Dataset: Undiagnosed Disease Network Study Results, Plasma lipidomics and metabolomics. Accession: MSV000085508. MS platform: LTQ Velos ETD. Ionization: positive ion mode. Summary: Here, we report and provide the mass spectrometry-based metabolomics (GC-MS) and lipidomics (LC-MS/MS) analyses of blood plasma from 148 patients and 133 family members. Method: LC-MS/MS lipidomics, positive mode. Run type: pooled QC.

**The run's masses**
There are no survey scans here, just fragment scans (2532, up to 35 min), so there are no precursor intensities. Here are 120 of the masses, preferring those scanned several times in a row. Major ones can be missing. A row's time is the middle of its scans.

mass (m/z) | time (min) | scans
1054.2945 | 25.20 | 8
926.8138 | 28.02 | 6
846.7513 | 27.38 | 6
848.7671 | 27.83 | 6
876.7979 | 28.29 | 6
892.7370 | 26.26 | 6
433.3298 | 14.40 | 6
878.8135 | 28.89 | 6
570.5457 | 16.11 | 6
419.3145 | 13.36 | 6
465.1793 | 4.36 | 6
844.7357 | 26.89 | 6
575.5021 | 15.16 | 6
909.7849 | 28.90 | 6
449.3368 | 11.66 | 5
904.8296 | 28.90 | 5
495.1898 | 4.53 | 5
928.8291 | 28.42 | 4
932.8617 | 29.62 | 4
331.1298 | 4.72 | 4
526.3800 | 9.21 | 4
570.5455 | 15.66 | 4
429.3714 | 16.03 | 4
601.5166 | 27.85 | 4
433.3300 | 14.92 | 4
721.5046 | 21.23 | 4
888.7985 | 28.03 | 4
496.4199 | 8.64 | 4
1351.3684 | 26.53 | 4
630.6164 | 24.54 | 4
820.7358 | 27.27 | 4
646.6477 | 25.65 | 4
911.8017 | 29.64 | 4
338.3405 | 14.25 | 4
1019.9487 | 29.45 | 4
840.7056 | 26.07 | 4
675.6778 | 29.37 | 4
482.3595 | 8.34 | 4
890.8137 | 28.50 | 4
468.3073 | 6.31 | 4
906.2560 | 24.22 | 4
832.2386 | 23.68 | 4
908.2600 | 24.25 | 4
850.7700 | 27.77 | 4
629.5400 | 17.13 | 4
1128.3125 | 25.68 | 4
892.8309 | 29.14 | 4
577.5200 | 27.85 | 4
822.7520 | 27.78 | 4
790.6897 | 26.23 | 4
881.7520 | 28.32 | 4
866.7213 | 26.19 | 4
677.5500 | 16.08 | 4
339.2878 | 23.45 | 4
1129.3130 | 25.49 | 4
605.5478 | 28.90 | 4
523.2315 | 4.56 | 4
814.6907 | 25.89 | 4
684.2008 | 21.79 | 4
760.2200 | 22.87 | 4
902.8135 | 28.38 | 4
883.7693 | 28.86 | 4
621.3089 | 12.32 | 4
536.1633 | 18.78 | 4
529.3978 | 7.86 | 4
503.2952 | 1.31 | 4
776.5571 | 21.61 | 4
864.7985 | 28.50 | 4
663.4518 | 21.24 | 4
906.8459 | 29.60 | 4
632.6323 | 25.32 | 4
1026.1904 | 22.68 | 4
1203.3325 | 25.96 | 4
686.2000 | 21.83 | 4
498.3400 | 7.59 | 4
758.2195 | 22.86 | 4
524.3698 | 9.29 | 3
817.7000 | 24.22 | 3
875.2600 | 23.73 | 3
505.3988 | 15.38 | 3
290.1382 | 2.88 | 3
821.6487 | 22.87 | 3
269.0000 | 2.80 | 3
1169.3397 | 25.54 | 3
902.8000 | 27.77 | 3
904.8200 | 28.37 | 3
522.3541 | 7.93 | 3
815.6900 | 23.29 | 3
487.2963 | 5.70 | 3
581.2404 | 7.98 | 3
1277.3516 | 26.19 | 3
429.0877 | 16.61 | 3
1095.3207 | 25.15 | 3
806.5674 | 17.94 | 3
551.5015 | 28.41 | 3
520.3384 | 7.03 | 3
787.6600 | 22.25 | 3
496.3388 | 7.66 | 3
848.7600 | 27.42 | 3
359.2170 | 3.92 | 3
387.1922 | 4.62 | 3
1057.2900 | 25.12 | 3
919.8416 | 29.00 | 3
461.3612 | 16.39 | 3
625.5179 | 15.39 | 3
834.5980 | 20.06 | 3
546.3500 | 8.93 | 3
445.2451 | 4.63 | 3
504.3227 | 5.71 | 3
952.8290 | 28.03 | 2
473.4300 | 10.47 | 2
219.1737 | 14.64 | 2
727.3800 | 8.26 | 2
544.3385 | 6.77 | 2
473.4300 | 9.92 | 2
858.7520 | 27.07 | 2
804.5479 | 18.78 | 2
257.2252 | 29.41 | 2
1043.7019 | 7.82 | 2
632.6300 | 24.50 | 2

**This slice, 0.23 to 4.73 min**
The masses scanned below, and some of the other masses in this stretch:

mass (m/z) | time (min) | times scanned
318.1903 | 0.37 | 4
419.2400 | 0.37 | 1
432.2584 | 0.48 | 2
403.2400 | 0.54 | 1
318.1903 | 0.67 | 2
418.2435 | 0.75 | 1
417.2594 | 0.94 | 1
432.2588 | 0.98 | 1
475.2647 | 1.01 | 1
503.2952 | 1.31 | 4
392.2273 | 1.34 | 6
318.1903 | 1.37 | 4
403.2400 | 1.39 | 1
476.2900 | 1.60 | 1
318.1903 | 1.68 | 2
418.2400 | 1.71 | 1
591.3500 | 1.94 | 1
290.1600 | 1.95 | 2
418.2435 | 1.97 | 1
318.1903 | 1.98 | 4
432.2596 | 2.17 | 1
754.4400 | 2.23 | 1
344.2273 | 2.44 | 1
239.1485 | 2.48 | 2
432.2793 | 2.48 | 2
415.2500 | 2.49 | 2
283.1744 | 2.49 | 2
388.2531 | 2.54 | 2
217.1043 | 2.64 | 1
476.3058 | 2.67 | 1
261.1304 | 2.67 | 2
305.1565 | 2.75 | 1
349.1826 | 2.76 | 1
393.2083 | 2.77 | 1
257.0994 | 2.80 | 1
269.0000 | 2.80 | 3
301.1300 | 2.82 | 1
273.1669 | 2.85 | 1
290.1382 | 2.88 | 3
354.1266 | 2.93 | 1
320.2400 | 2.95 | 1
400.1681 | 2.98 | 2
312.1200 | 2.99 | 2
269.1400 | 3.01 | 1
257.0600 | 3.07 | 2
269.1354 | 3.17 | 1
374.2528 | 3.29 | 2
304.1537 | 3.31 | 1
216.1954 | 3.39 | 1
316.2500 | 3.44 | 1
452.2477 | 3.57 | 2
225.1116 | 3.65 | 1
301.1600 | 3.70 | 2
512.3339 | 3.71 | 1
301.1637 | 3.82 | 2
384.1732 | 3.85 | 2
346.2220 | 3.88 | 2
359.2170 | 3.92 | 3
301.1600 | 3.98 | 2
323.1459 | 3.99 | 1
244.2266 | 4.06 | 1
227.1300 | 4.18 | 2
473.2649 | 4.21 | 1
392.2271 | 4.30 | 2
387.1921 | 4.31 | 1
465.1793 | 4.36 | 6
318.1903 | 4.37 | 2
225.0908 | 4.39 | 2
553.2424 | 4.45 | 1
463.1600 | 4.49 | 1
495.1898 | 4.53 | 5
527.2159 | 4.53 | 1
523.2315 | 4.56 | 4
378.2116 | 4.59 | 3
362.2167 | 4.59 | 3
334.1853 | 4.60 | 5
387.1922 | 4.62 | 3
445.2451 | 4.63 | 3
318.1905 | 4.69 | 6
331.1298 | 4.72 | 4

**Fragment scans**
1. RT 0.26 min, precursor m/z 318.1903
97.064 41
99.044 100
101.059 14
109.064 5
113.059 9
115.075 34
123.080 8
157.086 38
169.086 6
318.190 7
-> Composition C15H28NO6+; not identified further. (p = 0.98)

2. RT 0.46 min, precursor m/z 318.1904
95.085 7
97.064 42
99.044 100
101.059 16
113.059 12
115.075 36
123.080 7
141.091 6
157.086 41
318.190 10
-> C15H28NO6+; most likely C15H24O6 as [M+NH4]+. No structure assigned. (p = 0.93)

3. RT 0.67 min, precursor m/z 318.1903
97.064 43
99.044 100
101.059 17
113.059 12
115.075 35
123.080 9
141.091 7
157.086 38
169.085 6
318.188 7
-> Composition C15H28NO6+; not identified further. (p = 0.99)

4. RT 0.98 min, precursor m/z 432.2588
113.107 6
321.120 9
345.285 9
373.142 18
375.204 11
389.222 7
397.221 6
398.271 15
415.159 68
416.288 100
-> Precursor loses H2S to 398.271. By mass alone: 113.107 C6H13N2+. Formula: undetermined. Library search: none.

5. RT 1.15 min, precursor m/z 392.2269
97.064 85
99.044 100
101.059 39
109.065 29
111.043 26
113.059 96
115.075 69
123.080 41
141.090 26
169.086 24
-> Best ion formula, uncertain: C18H34NO8+. (p = 0.64)

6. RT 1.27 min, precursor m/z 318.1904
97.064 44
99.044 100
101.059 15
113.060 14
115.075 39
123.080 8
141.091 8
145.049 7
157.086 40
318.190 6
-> C15H28NO6+; most likely C15H24O6 as [M+NH4]+. No structure assigned. (p = 0.93)

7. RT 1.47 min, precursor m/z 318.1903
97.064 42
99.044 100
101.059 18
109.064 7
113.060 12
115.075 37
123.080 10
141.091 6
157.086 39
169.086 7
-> C15H28NO6+; most likely C15H24O6 as [M+NH4]+. No structure assigned. (p = 0.93)

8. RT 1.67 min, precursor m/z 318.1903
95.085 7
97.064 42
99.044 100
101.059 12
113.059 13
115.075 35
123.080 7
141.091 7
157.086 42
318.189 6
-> Composition C15H28NO6+; not identified further. (p = 0.98)

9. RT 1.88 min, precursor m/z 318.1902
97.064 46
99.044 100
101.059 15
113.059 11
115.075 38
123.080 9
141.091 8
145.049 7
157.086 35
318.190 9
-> Composition C15H28NO6+; not identified further. (p = 0.98)

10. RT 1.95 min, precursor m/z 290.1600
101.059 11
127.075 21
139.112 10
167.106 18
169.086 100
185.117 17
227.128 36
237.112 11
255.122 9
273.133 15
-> C13H24NO6+; most likely C13H20O6 as [M+NH4]+. No structure assigned. (p = 0.91).
Structure candidates for C13H20O6 [M+NH4]+, most likely first: 6,8-dioxotridecanedioic acid, O=C(O)CCCCC(=O)CC(=O)CCCCC(=O)O 5%; CCC1CC(=O)OC(C)CC(=O)OC(C)CC(=O)O1 3%; CC(C)(CC(=O)CC(=O)CC(C)(C)C(=O)O)C(=O)O (in silico) 3%; not listed 89%

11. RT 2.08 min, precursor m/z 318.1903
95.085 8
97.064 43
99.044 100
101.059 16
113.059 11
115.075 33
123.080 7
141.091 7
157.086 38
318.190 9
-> C15H28NO6+; most likely C15H24O6 as [M+NH4]+. No structure assigned. (p = 0.93)

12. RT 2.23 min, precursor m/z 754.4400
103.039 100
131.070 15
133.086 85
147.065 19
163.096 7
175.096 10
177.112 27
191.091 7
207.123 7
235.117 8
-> C32H68NO18+; most likely C32H64O18 as [M+NH4]+. No structure assigned. (p = 0.87)

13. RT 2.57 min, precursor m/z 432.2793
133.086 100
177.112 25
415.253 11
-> Best structure, with high confidence: Nonaethylene glycol, OCCOCCOCCOCCOCCOCCOCCOCCOCCO (C18H38O10, [M+NH4]+). (p = 0.92). Likely class: Organooxygen compounds.
Structure candidates for C18H38O10 [M+NH4]+, most likely first: Nonaethylene glycol, OCCOCCOCCOCCOCCOCCOCCOCCOCCO 92%; not listed 8%

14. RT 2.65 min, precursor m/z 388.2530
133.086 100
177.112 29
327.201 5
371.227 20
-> Best structure, with high confidence: Octaethylene glycol, OCCOCCOCCOCCOCCOCCOCCOCCO (C16H34O9, [M+NH4]+). (p = 0.92). Likely class: Organooxygen compounds.
Structure candidates for C16H34O9 [M+NH4]+, most likely first: Octaethylene glycol, OCCOCCOCCOCCOCCOCCOCCOCCO 92%; not listed 8%

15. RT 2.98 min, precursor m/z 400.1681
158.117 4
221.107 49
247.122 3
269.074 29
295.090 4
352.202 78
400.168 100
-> Putatively Quetiapine Sulfoxide (C21H25N3O3S, [M+H]+): O=S1c2ccccc2N=C(N2CCN(CCOCCO)CC2)c2ccccc21. (Organoheterocyclic compounds / Benzothiazepines)

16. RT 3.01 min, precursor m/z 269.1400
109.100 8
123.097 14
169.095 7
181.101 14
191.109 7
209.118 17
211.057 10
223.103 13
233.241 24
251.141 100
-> Precursor loses C2H4O2 to 209.118. By mass alone: 109.100 C8H13+. Formula: undetermined. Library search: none.

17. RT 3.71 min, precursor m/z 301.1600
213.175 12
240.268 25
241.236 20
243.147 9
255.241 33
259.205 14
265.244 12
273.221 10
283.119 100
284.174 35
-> Formula: undetermined. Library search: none.

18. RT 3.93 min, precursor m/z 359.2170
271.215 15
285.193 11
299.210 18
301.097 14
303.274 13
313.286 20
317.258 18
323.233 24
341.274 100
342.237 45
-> Composition C17H31N2O6+; not identified further. This ion alone may not settle the call.

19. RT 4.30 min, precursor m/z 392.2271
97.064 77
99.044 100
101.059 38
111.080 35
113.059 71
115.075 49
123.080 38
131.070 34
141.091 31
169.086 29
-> Best ion formula, uncertain: C18H34NO8+. (p = 0.64)

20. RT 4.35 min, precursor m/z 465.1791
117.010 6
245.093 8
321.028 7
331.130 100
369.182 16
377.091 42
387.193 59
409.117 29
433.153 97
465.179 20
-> Precursor loses CH4O to 433.153, C4H8 to 409.117. Candidate ion formulas, none certain: C20H35O8P2+, score 0.62. If right, neutral C20H34O8P2, [M+H]+. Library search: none.

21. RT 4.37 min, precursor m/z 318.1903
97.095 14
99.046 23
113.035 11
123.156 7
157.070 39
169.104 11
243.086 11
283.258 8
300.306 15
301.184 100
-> Composition C15H28NO6+; not identified further. This scan alone may not settle the call. Some main peaks are unassigned, so the spectrum may be mixed.

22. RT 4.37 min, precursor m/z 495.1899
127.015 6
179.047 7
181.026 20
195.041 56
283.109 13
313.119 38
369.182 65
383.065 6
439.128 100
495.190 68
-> Precursor loses C4H8 to 439.128. Candidate ion formulas, none certain: C21H37O9P2+, score 0.77. If right, neutral C21H36O9P2, [M+H]+. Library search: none.

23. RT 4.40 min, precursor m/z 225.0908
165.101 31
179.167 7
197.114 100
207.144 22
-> Composition C15H13O2+; not identified further. This scan alone may not settle the call. Some main peaks are unassigned, so the spectrum may be mixed.

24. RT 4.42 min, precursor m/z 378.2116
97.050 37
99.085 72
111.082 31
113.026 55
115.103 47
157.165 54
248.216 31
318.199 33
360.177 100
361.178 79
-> By mass alone: 97.050 C3H5N4+. Formula: undetermined. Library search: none.

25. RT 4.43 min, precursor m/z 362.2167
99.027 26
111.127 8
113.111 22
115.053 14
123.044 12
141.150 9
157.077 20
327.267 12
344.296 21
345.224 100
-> Composition C17H32NO7+; not identified further. This scan alone may not settle the call. Some main peaks are unassigned, so the spectrum may be mixed.

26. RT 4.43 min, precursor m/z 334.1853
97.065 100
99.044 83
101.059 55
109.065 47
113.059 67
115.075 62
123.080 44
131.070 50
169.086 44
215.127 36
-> C15H28NO7+; most likely C15H24O7 as [M+NH4]+. No structure assigned. This scan alone may not settle the call. (p = 0.75)

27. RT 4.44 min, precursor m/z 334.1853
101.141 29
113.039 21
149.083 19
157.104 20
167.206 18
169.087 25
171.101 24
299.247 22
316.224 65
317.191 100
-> Composition C15H28NO7+; not identified further. This scan alone may not settle the call. Some main peaks are unassigned, so the spectrum may be mixed.

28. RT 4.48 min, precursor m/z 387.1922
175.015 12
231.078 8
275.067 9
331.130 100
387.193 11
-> Precursor loses C4H8 to 331.130. Candidate ion formulas, none certain: C19H32O6P+, score 0.52. If right, neutral C19H31O6P, [M+H]+. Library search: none.

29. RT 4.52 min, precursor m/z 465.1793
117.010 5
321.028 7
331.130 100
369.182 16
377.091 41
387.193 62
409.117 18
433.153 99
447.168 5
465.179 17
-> Precursor loses CH4O to 433.153, C4H8 to 409.117. Candidate ion formulas, none certain: C20H35O8P2+, score 0.57. If right, neutral C20H34O8P2, [M+H]+. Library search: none.

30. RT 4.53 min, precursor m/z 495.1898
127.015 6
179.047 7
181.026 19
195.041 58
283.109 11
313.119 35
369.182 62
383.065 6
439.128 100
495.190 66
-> Precursor loses C4H8 to 439.128. Candidate ion formulas, none certain: C21H37O9P2+, score 0.78. If right, neutral C21H36O9P2, [M+H]+. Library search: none.

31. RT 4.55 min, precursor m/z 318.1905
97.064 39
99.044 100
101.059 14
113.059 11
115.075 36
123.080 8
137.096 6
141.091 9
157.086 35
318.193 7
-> C15H28NO6+; most likely C15H24O6 as [M+NH4]+. No structure assigned. (p = 0.87).
Structure candidates for C15H24O6 [M+NH4]+, most likely first: CC=COC1C(C2COC(C)(C)O2)OC2OC(C)(C)OC21 11%; not listed 89%

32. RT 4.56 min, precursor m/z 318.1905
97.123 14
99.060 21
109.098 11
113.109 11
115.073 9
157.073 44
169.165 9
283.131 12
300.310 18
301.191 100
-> Composition C15H28NO6+; not identified further. This scan alone may not settle the call.

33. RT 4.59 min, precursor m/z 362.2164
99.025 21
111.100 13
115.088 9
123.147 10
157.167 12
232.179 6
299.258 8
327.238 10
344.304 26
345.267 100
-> Composition C17H32NO7+; not identified further. This scan alone may not settle the call. Some main peaks are unassigned, so the spectrum may be mixed.

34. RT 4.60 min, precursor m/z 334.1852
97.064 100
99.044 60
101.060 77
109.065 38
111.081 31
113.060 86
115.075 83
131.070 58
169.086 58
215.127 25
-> C15H28NO7+; most likely C15H24O7 as [M+NH4]+. No structure assigned. This scan alone may not settle the call. (p = 0.75)

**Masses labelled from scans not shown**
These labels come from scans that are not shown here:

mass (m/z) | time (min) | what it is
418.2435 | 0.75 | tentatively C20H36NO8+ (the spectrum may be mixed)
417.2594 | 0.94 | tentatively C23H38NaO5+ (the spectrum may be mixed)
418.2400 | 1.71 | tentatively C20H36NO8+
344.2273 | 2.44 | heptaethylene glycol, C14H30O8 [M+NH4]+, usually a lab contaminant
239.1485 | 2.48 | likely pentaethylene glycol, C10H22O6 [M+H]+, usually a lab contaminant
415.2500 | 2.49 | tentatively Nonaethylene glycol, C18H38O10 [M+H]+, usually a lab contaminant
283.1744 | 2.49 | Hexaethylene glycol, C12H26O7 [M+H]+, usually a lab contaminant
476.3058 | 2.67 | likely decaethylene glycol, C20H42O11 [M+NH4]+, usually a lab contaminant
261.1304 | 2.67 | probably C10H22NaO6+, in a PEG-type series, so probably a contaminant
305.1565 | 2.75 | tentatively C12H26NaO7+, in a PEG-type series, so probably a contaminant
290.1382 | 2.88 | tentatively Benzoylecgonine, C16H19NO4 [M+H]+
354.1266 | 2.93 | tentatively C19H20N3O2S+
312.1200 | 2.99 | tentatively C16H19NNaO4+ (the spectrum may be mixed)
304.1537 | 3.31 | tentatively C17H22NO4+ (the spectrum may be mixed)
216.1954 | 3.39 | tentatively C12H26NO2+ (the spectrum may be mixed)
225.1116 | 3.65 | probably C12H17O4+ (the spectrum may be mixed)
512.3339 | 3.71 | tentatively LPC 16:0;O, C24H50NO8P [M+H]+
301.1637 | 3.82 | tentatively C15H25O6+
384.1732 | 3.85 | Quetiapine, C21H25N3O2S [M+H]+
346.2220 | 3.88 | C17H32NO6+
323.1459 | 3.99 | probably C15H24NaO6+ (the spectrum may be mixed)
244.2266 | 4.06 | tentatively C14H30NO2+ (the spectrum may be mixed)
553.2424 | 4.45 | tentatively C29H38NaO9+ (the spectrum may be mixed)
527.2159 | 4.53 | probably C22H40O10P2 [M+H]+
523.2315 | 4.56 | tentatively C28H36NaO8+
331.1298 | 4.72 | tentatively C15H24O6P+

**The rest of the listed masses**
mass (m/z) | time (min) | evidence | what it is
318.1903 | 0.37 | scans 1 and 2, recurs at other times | probably C15H24O6 [M+NH4]+ (perhaps background, or a peak's tail)
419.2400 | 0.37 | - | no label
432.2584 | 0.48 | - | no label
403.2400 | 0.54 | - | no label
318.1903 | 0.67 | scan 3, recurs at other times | C15H28NO6+ (perhaps background, or a peak's tail)
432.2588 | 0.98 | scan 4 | no label
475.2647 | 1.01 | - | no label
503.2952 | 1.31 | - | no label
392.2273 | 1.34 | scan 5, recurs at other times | tentatively C18H34NO8+ (perhaps background, or a peak's tail)
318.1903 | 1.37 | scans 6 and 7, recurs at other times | probably C15H24O6 [M+NH4]+ (perhaps background, or a peak's tail)
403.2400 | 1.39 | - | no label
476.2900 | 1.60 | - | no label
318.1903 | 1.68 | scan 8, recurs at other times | C15H28NO6+ (perhaps background, or a peak's tail)
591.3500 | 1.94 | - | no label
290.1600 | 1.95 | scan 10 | probably C13H20O6 [M+NH4]+
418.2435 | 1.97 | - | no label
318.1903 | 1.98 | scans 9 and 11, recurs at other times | probably C15H24O6 [M+NH4]+ (perhaps background, or a peak's tail)
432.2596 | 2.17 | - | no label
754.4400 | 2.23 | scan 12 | probably C32H64O18 [M+NH4]+
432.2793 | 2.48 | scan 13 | Nonaethylene glycol, C18H38O10 [M+NH4]+, usually a lab contaminant
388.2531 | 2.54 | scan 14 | Octaethylene glycol, C16H34O9 [M+NH4]+, usually a lab contaminant
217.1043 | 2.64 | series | likely a PEG-type polymer or detergent, one of a series 44.026 Da apart in neutral mass
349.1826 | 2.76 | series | likely a PEG-type polymer or detergent, one of a series 44.026 Da apart in neutral mass
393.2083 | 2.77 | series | likely a PEG-type polymer or detergent, one of a series 44.026 Da apart in neutral mass
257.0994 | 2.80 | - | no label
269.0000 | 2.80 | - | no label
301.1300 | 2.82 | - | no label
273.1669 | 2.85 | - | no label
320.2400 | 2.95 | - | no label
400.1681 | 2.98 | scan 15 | putatively Quetiapine Sulfoxide, C21H25N3O3S [M+H]+
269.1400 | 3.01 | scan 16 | no label
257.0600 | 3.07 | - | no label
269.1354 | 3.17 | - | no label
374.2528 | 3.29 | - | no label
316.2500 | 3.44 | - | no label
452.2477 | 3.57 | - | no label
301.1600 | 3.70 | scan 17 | no label
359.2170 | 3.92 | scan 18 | probably C17H31N2O6+
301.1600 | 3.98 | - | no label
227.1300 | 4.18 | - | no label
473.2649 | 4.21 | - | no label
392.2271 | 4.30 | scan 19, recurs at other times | tentatively C18H34NO8+ (perhaps background, or a peak's tail)
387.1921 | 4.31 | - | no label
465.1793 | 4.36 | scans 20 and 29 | no label
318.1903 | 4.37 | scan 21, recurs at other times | probably C15H28NO6+ (the spectrum may be mixed) (perhaps background, or a peak's tail)
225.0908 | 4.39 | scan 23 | probably C15H13O2+ (the spectrum may be mixed)
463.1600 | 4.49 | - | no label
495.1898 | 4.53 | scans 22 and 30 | no label
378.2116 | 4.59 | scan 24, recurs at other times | no label (perhaps background, or a peak's tail)
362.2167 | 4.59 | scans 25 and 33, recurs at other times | probably C17H32NO7+ (the spectrum may be mixed) (perhaps background, or a peak's tail)
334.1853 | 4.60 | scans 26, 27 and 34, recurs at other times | probably C15H24O7 [M+NH4]+ (perhaps background, or a peak's tail)
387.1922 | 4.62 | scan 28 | no label
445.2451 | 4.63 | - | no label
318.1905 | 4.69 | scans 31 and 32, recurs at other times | probably C15H24O6 [M+NH4]+ (perhaps background, or a peak's tail)